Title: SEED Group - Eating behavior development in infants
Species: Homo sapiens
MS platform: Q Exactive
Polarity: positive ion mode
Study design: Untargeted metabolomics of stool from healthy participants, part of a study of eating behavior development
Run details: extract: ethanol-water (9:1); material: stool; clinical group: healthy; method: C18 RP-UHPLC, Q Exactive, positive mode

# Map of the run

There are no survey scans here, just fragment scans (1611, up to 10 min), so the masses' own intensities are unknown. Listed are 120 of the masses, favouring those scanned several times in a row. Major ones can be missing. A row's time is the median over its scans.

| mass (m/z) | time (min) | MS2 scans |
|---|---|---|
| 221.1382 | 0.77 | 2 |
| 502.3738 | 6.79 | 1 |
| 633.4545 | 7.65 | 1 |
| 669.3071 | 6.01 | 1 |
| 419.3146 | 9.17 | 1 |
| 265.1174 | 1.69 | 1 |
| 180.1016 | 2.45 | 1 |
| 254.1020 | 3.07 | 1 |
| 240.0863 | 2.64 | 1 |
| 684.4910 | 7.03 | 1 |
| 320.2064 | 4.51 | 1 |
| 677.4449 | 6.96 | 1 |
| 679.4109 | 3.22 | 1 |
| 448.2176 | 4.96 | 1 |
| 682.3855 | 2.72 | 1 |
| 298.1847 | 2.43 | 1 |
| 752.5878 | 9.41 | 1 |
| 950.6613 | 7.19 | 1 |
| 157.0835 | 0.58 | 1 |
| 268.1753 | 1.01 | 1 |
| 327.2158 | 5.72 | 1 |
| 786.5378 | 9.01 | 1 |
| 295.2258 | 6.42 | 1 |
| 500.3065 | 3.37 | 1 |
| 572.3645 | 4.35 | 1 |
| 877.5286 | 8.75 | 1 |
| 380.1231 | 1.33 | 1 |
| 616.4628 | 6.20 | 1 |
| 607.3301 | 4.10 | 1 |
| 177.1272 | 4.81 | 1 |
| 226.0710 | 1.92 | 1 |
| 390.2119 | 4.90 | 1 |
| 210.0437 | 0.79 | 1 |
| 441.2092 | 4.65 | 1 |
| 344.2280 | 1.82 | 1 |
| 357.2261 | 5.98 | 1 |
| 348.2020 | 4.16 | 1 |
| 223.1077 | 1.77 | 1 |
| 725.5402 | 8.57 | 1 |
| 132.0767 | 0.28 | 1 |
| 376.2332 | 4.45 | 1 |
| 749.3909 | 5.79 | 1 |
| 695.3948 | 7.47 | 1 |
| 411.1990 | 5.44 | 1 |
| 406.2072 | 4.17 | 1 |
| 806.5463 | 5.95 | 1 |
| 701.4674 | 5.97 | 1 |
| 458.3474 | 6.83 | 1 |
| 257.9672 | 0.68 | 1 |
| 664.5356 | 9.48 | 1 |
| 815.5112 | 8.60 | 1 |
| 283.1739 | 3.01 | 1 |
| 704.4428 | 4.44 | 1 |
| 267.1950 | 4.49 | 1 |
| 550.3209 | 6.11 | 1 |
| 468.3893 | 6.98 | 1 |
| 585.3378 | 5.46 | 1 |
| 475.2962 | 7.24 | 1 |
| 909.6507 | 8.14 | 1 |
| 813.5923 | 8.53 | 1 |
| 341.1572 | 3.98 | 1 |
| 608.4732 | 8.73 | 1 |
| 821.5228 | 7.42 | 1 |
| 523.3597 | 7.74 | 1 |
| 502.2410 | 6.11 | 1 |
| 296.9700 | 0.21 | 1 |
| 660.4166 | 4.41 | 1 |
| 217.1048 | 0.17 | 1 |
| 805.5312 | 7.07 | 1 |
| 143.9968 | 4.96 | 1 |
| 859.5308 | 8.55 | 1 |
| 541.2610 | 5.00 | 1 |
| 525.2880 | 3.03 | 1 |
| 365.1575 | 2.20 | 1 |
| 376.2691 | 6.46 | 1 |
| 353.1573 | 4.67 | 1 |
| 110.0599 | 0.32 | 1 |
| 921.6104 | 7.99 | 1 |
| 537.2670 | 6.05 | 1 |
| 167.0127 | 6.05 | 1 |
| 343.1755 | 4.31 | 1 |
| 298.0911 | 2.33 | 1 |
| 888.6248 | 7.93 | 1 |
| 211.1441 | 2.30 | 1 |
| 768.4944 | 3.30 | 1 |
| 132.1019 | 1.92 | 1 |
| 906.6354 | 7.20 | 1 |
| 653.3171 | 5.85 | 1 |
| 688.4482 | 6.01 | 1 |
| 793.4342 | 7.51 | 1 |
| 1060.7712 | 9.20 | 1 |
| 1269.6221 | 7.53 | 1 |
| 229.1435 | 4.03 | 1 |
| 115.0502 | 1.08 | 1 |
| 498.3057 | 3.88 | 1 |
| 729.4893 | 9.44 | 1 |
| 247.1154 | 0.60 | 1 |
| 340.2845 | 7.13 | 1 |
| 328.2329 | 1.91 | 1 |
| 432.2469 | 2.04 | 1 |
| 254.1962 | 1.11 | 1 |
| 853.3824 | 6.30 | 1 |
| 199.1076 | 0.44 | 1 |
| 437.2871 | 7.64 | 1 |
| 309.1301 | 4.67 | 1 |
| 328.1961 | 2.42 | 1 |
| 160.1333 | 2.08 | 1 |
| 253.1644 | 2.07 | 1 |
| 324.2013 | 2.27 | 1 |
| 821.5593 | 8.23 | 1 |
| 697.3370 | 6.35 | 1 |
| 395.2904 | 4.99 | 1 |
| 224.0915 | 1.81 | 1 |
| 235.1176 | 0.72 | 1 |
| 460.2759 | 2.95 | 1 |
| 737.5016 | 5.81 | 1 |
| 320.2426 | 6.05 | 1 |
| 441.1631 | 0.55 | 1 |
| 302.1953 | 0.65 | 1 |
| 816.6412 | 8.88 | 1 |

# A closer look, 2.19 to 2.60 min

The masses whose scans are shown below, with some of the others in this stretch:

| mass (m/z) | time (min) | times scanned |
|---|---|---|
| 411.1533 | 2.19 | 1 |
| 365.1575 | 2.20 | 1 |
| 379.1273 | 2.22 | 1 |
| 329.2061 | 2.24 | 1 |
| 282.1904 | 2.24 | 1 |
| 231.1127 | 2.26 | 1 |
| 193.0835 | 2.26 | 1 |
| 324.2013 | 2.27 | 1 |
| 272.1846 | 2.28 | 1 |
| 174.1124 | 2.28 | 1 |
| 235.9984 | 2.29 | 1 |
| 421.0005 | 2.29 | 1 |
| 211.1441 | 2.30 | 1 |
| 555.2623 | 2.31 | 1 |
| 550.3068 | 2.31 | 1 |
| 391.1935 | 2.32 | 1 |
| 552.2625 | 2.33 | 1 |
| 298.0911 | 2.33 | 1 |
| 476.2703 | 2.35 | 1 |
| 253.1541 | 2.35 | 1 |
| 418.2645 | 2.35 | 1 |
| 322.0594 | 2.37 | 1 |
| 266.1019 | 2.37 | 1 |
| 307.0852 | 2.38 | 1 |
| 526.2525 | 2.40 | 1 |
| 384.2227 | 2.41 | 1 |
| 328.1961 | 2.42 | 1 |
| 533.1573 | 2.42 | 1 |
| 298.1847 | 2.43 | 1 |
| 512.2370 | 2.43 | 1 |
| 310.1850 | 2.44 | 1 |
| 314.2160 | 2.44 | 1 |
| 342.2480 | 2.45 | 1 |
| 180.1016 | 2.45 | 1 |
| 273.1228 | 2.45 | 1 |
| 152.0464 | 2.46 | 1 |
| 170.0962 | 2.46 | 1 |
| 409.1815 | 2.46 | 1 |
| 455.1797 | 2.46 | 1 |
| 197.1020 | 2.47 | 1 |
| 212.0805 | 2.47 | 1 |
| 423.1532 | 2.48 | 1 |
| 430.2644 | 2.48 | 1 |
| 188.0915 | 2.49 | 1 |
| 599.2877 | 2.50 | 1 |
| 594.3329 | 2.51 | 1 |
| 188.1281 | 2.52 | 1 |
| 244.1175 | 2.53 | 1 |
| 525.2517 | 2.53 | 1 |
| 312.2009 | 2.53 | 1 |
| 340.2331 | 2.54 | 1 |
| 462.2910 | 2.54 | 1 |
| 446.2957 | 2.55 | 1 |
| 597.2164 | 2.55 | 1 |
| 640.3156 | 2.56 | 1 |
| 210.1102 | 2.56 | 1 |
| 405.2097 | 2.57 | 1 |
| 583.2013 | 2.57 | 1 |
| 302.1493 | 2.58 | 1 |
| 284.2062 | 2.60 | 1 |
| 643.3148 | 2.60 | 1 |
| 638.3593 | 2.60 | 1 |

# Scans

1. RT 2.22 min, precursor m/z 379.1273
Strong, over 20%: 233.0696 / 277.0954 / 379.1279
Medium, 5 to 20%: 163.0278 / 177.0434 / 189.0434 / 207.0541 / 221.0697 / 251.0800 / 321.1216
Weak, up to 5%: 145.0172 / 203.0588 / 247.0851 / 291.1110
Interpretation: Reads as metal adduct ion. (p = 0.53)

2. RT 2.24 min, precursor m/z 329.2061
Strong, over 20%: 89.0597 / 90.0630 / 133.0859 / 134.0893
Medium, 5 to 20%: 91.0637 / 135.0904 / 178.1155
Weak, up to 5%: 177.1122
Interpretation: By mass alone: 89.0597 C4H9O2+. Often a marker: 89.0597 (polyethylene glycol unit); isomers are possible. No confident formula. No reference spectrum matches.

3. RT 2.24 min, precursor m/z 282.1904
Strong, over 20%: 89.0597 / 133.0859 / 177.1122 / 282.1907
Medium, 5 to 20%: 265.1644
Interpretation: Composition C12H28NO6+; not identified further. (p = 1.00)

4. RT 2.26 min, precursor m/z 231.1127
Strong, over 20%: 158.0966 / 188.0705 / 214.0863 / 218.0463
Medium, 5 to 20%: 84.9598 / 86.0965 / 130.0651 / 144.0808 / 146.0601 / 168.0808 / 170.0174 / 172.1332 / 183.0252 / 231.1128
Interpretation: Mass differences fit NH3 to 214.0863. Assigned product ions: 188.0705 C11H10NO2+, 158.0966 C11H12N+. Likely Tetrahydroharman-3-carboxylic acid, CC1NC(C(=O)O)Cc2c1[nH]c1ccccc21 or a close isomer (C13H14N2O2, [M+H]+). (p = 0.85).
Ranked candidates for C13H14N2O2 [M+H]+:
- Tetrahydroharman-3-carboxylic acid, CC1NC(C(=O)O)Cc2c1[nH]c1ccccc21: 47%
- CC1NC(=O)C(O)Cc2c1[nH]c1ccccc21: 4%
- not listed: 49%

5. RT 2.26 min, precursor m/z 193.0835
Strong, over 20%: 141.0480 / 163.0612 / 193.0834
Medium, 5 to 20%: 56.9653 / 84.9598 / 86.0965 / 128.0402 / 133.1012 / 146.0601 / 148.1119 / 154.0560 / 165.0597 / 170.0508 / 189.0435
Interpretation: By mass alone: 86.0965 C5H12N+. No confident formula. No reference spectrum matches.

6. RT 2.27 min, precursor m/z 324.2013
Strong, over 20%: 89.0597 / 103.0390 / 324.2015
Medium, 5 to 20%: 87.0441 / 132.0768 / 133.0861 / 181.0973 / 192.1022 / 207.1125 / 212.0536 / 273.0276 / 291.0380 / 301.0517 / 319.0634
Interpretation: Ion formula probably C14H30NO7+. Another ion of the same compound would help confirm this. (p = 0.75)

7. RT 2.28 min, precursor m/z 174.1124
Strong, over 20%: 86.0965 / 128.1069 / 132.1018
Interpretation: Mass differences fit C2H2O to 132.1018, CH2O2 to 128.1069. Assigned ions: 132.1018 C6H14NO2+, 128.1069 C7H14NO+, 86.0965 C5H12N+. Tentatively N-acetyl-l-leucine, CC(=O)NC(CC(C)C)C(=O)O or a related isomer (C8H15NO3, [M+H]+). (p = 0.63)

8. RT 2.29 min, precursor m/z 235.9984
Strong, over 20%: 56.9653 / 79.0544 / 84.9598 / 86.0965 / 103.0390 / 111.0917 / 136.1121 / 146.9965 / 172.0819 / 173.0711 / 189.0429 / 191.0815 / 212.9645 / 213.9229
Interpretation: Reads as inorganic or metal-containing ion. A better scan would help confirm this. (p = 0.78)

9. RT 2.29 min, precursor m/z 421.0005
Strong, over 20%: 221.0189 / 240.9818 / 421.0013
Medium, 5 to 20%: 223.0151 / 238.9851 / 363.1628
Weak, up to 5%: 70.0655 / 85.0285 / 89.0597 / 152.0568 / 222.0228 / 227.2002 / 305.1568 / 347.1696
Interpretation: By mass alone: 89.0597 C4H9O2+, 85.0285 C4H5O2+, 70.0655 C4H8N+. Candidate ion formulas, none certain: C13H13N2O10S2+, score 0.09. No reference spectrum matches.

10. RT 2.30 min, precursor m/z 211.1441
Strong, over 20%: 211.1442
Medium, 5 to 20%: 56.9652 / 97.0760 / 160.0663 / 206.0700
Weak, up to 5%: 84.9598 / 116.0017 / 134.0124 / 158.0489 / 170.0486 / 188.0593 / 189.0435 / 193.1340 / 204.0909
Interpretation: Mass differences fit H2O to 193.1340. Peaks explained: 193.1340 C11H17N2O+, 97.0760 C5H9N2+. C11H19N2O2+; most likely C11H18N2O2 as [M+H]+. No structure assigned.

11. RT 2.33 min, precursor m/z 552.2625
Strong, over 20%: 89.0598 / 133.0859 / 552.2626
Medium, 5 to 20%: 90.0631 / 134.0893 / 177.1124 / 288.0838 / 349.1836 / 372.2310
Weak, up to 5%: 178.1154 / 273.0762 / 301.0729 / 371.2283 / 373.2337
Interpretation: Mass differences fit C8H13NO5 to 349.1836. By mass alone: 89.0598 C4H9O2+. Often a marker: 89.0598 (polyethylene glycol unit); isomers are possible. No confident formula. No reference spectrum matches.

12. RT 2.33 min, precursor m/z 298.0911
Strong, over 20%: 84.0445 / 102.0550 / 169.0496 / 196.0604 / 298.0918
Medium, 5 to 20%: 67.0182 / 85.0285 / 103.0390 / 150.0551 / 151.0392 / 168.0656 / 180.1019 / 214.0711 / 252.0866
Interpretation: Assigned ions: 252.0866 C12H14NO5+, 196.0604 C9H10NO4+, 169.0496 C8H9O4+, 168.0656 C8H10NO3+, 102.0550 C4H8NO2+, 84.0445 C4H6NO+. C13H16NO7+; most likely C13H15NO7 as [M+H]+. No structure assigned. (p = 0.79) Likely class: Carboxylic acids and derivatives.

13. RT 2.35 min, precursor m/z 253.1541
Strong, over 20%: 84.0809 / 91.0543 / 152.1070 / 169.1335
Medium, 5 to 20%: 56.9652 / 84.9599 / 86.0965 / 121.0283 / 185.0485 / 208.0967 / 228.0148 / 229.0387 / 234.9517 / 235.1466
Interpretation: Fragment formulas: 169.1335 C9H17N2O+, 91.0543 C7H7+. Ion formula probably C13H21N2O3+. (p = 0.57)

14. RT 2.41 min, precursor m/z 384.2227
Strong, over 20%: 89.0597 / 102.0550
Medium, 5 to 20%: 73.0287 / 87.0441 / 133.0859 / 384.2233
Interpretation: Fragment formulas: 102.0550 C4H8NO2+, 89.0597 C4H9O2+, 87.0441 C4H7O2+, 73.0287 C3H5O2+. C16H34NO9+; most likely C16H33NO9 as [M+H]+. No structure assigned. (p = 0.99).
Ranked candidates for C16H33NO9 [M+H]+:
- CNC(=O)OCCOCCOCCOCCOCCOCCOCCO: 24%
- NC(=O)COCCOCCOCCOCCOCCOCCOCCO (in silico): 12%
- not listed: 64%

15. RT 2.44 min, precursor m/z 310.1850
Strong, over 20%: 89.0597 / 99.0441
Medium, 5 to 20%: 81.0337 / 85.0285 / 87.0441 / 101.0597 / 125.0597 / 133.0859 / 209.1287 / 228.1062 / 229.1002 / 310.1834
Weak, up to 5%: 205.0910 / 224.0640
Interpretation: Fragments: 99.0441 C5H7O2+, 89.0597 C4H9O2+. C13H28NO7+; most likely C13H24O7 as [M+NH4]+. No structure assigned. (p = 0.91).
Ranked candidates for C13H24O7 [M+NH4]+:
- CC(=O)CCC(=O)OCCOCCOCCOCCO (in silico): 8%
- 1,4,7,10,13,16-hexaoxacyclooctadecane-2-carbaldehyde, O=CC1COCCOCCOCCOCCOCCO1: 3%
- not listed: 89%

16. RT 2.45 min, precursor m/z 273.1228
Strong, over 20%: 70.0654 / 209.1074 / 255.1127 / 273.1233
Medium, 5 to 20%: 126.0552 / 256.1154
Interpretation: Assigned product ions: 255.1127 C15H15N2O2+, 209.1074 C14H13N2+, 126.0552 C6H8NO2+, 70.0654 C4H8N+. C15H17N2O3+; most likely C15H16N2O3 as [M+H]+. No structure assigned. (p = 0.78)

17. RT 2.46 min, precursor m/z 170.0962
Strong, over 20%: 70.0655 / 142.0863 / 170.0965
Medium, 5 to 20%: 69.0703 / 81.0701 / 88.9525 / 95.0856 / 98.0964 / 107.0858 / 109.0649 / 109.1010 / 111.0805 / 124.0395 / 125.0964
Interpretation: Assigned product ions: 81.0701 C6H9+, 70.0655 C4H8N+. Ion formula probably C12H12N+.

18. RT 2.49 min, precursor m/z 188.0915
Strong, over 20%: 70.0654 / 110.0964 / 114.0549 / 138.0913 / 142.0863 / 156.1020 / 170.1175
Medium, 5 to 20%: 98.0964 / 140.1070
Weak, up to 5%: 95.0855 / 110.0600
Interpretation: Assigned ions: 142.0863 C7H12NO2+, 114.0549 C5H8NO2+, 110.0964 C7H12N+, 70.0654 C4H8N+. C8H14NO4+; most likely C8H13NO4 as [M+H]+. No structure assigned. (p = 0.91)

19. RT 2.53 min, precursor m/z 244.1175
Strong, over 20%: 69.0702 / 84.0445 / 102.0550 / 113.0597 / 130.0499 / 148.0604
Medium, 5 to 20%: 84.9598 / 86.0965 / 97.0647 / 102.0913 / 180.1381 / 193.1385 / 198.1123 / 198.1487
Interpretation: C11H18NO5+; most likely C11H17NO5 as [M+H]+. No structure assigned. (p = 0.88) Likely class: Carboxylic acids and derivatives.

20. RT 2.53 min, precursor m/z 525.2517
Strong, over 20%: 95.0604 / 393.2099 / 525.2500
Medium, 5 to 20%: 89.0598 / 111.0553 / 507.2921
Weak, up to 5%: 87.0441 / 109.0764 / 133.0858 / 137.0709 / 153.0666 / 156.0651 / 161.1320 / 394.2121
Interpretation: Mass differences fit C5H8O4 to 393.2099. Composition C21H42NaO13+; not identified further. Another ion of the same compound would help confirm this.

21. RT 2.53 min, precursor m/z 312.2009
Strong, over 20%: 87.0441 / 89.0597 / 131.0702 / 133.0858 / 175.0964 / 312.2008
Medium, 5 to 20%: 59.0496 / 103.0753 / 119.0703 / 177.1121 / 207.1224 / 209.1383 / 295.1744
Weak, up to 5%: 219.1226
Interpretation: Assigned ions: 89.0597 C4H9O2+, 87.0441 C4H7O2+. C13H30NO7+; most likely C13H26O7 as [M+NH4]+. No structure assigned. (p = 0.80).
Ranked candidates for C13H26O7 [M+NH4]+:
- COCCOCCOCCOCCOCCC(=O)OC: 29%
- OCCOCCOCCOCCOCCOCC1CO1: 4%
- COCCOCCOCCOCCOCCOCC=O: 4%
- not listed: 63%

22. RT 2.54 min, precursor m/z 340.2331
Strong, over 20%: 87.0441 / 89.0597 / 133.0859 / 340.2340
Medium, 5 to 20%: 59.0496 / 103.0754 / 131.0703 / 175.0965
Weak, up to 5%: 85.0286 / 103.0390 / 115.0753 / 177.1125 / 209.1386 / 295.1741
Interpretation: Ion formula probably C15H34NO7+. Another ion of the same compound would help confirm this. (p = 0.55)

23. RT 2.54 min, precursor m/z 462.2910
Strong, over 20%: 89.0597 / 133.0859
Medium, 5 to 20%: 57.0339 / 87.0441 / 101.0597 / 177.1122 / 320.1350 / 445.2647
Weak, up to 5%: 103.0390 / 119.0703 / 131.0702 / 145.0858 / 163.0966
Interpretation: Peaks explained: 445.2647 C19H41O11+, 177.1122 C8H17O4+, 89.0597 C4H9O2+, 87.0441 C4H7O2+. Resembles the [M+NH4]+ spectrum of undecaethylene glycol (OCCOCCOCCOCCOCCOCCOCCOCCOCCOCCOCCO, m/z 520.3328); the precursor differs by -C3H6O. Formula C19H40O11, [M+NH4]+. The link is tentative.

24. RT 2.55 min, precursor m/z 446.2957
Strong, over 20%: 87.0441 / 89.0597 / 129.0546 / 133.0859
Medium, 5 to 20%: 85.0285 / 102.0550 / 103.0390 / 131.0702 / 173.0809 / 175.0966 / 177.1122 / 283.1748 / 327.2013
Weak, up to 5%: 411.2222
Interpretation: Assigned product ions: 89.0597 C4H9O2+, 87.0441 C4H7O2+. C19H44NO10+; most likely C19H40O10 as [M+NH4]+. No structure assigned. (p = 0.79)

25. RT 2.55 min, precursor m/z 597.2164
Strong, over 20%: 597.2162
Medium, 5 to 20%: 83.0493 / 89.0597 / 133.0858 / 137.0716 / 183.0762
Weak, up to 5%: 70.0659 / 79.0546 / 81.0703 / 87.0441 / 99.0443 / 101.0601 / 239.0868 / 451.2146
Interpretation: By mass alone: 89.0597 C4H9O2+, 87.0441 C4H7O2+, 83.0493 C5H7O+, 81.0703 C6H9+, 79.0546 C6H7+. Often a marker: 89.0597 (polyethylene glycol unit); isomers are possible. No confident formula. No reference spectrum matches.

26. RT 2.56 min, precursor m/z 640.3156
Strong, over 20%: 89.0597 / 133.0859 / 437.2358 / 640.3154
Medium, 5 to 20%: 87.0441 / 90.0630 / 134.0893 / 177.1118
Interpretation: Mass differences fit C8H13NO5 to 437.2358. C26H51NNaO15+; most likely C26H51NO15 as [M+Na]+. No structure assigned. Another ion of the same compound would help confirm this. (p = 0.79)

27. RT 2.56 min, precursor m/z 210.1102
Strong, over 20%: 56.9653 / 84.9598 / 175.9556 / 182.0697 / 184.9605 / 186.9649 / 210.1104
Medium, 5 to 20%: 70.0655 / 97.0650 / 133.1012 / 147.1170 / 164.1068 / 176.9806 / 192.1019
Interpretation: Composition C9H17NNaO3+; not identified further. Another ion of the same compound would help confirm this.

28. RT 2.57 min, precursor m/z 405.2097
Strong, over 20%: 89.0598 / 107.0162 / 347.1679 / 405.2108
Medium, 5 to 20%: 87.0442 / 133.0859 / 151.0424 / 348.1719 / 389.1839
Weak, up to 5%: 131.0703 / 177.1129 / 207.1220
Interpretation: C17H34NaO9+; most likely C17H34O9 as [M+Na]+. No structure assigned. Another ion of the same compound would help confirm this. (p = 0.77)

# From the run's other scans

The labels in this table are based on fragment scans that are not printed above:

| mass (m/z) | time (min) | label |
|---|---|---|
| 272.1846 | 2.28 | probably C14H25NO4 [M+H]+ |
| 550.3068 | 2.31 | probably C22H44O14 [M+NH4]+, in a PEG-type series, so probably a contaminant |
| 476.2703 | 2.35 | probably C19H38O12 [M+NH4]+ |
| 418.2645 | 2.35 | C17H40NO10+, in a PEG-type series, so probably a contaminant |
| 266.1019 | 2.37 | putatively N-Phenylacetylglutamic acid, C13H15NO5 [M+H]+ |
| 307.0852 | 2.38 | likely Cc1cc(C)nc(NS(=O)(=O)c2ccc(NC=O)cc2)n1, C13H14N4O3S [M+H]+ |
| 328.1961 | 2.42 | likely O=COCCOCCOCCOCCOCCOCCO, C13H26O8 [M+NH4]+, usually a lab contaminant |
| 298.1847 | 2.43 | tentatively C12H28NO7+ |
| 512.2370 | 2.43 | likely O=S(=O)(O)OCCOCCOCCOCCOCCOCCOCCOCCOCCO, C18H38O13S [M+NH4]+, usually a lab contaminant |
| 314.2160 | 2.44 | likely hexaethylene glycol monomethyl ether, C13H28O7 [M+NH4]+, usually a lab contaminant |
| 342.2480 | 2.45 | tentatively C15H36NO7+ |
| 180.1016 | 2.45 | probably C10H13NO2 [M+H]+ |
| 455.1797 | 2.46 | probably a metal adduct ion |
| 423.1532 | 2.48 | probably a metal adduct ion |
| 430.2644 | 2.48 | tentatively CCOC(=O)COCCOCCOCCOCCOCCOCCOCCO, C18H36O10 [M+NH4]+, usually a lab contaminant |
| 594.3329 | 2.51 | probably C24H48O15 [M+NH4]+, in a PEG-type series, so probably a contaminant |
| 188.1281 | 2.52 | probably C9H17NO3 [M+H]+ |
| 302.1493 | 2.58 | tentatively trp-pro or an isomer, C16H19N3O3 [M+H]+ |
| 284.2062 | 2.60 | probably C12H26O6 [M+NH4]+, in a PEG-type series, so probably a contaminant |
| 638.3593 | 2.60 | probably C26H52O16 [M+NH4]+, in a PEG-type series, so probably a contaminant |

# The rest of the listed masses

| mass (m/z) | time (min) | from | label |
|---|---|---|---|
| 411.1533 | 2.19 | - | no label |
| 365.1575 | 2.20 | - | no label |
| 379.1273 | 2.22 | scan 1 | probably a metal adduct ion |
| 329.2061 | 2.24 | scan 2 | no label |
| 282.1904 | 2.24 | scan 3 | C12H28NO6+ |
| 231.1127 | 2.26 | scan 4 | likely Tetrahydroharman-3-carboxylic acid or an isomer, C13H14N2O2 [M+H]+ |
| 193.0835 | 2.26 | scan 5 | no label |
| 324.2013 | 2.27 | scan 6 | tentatively C14H30NO7+ |
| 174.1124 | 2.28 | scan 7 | tentatively N-acetyl-l-leucine or an isomer, C8H15NO3 [M+H]+ |
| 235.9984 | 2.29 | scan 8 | probably an inorganic or metal-containing ion |
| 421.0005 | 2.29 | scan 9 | no label |
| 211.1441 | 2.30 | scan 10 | probably C11H18N2O2 [M+H]+ |
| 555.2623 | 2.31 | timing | probably [M+Na]+ of the molecule that gives 550.3068 (C22H44O14), in a PEG-type series, so probably a contaminant |
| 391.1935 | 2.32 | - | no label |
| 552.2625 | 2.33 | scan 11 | no label |
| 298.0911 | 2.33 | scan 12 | probably C13H15NO7 [M+H]+ |
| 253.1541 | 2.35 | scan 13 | tentatively C13H21N2O3+ |
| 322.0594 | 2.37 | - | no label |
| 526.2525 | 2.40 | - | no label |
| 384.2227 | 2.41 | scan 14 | probably C16H33NO9 [M+H]+, in a PEG-type series, so probably a contaminant |
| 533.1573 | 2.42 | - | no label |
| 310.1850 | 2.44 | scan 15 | probably C13H24O7 [M+NH4]+ |
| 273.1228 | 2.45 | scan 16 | probably C15H16N2O3 [M+H]+ |
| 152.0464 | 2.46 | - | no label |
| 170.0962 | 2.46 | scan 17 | tentatively C12H12N+ |
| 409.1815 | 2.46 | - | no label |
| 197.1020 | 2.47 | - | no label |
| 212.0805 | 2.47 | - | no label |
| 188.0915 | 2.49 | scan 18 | probably C8H13NO4 [M+H]+ |
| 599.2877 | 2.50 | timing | probably [M+Na]+ of the molecule that gives 594.3329 (C24H48O15), in a PEG-type series, so probably a contaminant |
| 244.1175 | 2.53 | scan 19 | probably C11H17NO5 [M+H]+ |
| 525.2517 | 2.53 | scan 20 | probably C21H42NaO13+ |
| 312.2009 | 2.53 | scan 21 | probably C13H26O7 [M+NH4]+ |
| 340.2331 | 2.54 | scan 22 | tentatively C15H34NO7+ |
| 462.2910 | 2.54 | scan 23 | probably C19H40O11 [M+NH4]+, in a PEG-type series, so probably a contaminant |
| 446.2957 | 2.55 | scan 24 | probably C19H40O10 [M+NH4]+, in a PEG-type series, so probably a contaminant |
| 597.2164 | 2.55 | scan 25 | no label |
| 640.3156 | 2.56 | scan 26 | probably C26H51NO15 [M+Na]+ |
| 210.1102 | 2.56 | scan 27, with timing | probably [M+Na]+ of the molecule that gives 188.1281 (C9H17NO3) |
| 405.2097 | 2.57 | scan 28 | probably C17H34O9 [M+Na]+ |
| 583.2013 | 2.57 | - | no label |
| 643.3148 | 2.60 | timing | probably [M+Na]+ of the molecule that gives 638.3593 (C26H52O16), in a PEG-type series, so probably a contaminant |

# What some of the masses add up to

- At 2.31 min, 2 masses probably come from one molecule, C22H44O14, in a PEG-type series, so probably a contaminant: 550.3068 [M+NH4]+ and 555.2623 [M+Na]+.
- At 2.51 min, 2 masses probably come from one molecule, C24H48O15, in a PEG-type series, so probably a contaminant: 594.3329 [M+NH4]+ and 599.2877 [M+Na]+.
- At 2.52 min, 2 masses probably come from one molecule, C9H17NO3: 188.1281 [M+H]+ and 210.1102 [M+Na]+.
- At 2.60 min, 2 masses probably come from one molecule, C26H52O16, in a PEG-type series, so probably a contaminant: 638.3593 [M+NH4]+ and 643.3148 [M+Na]+.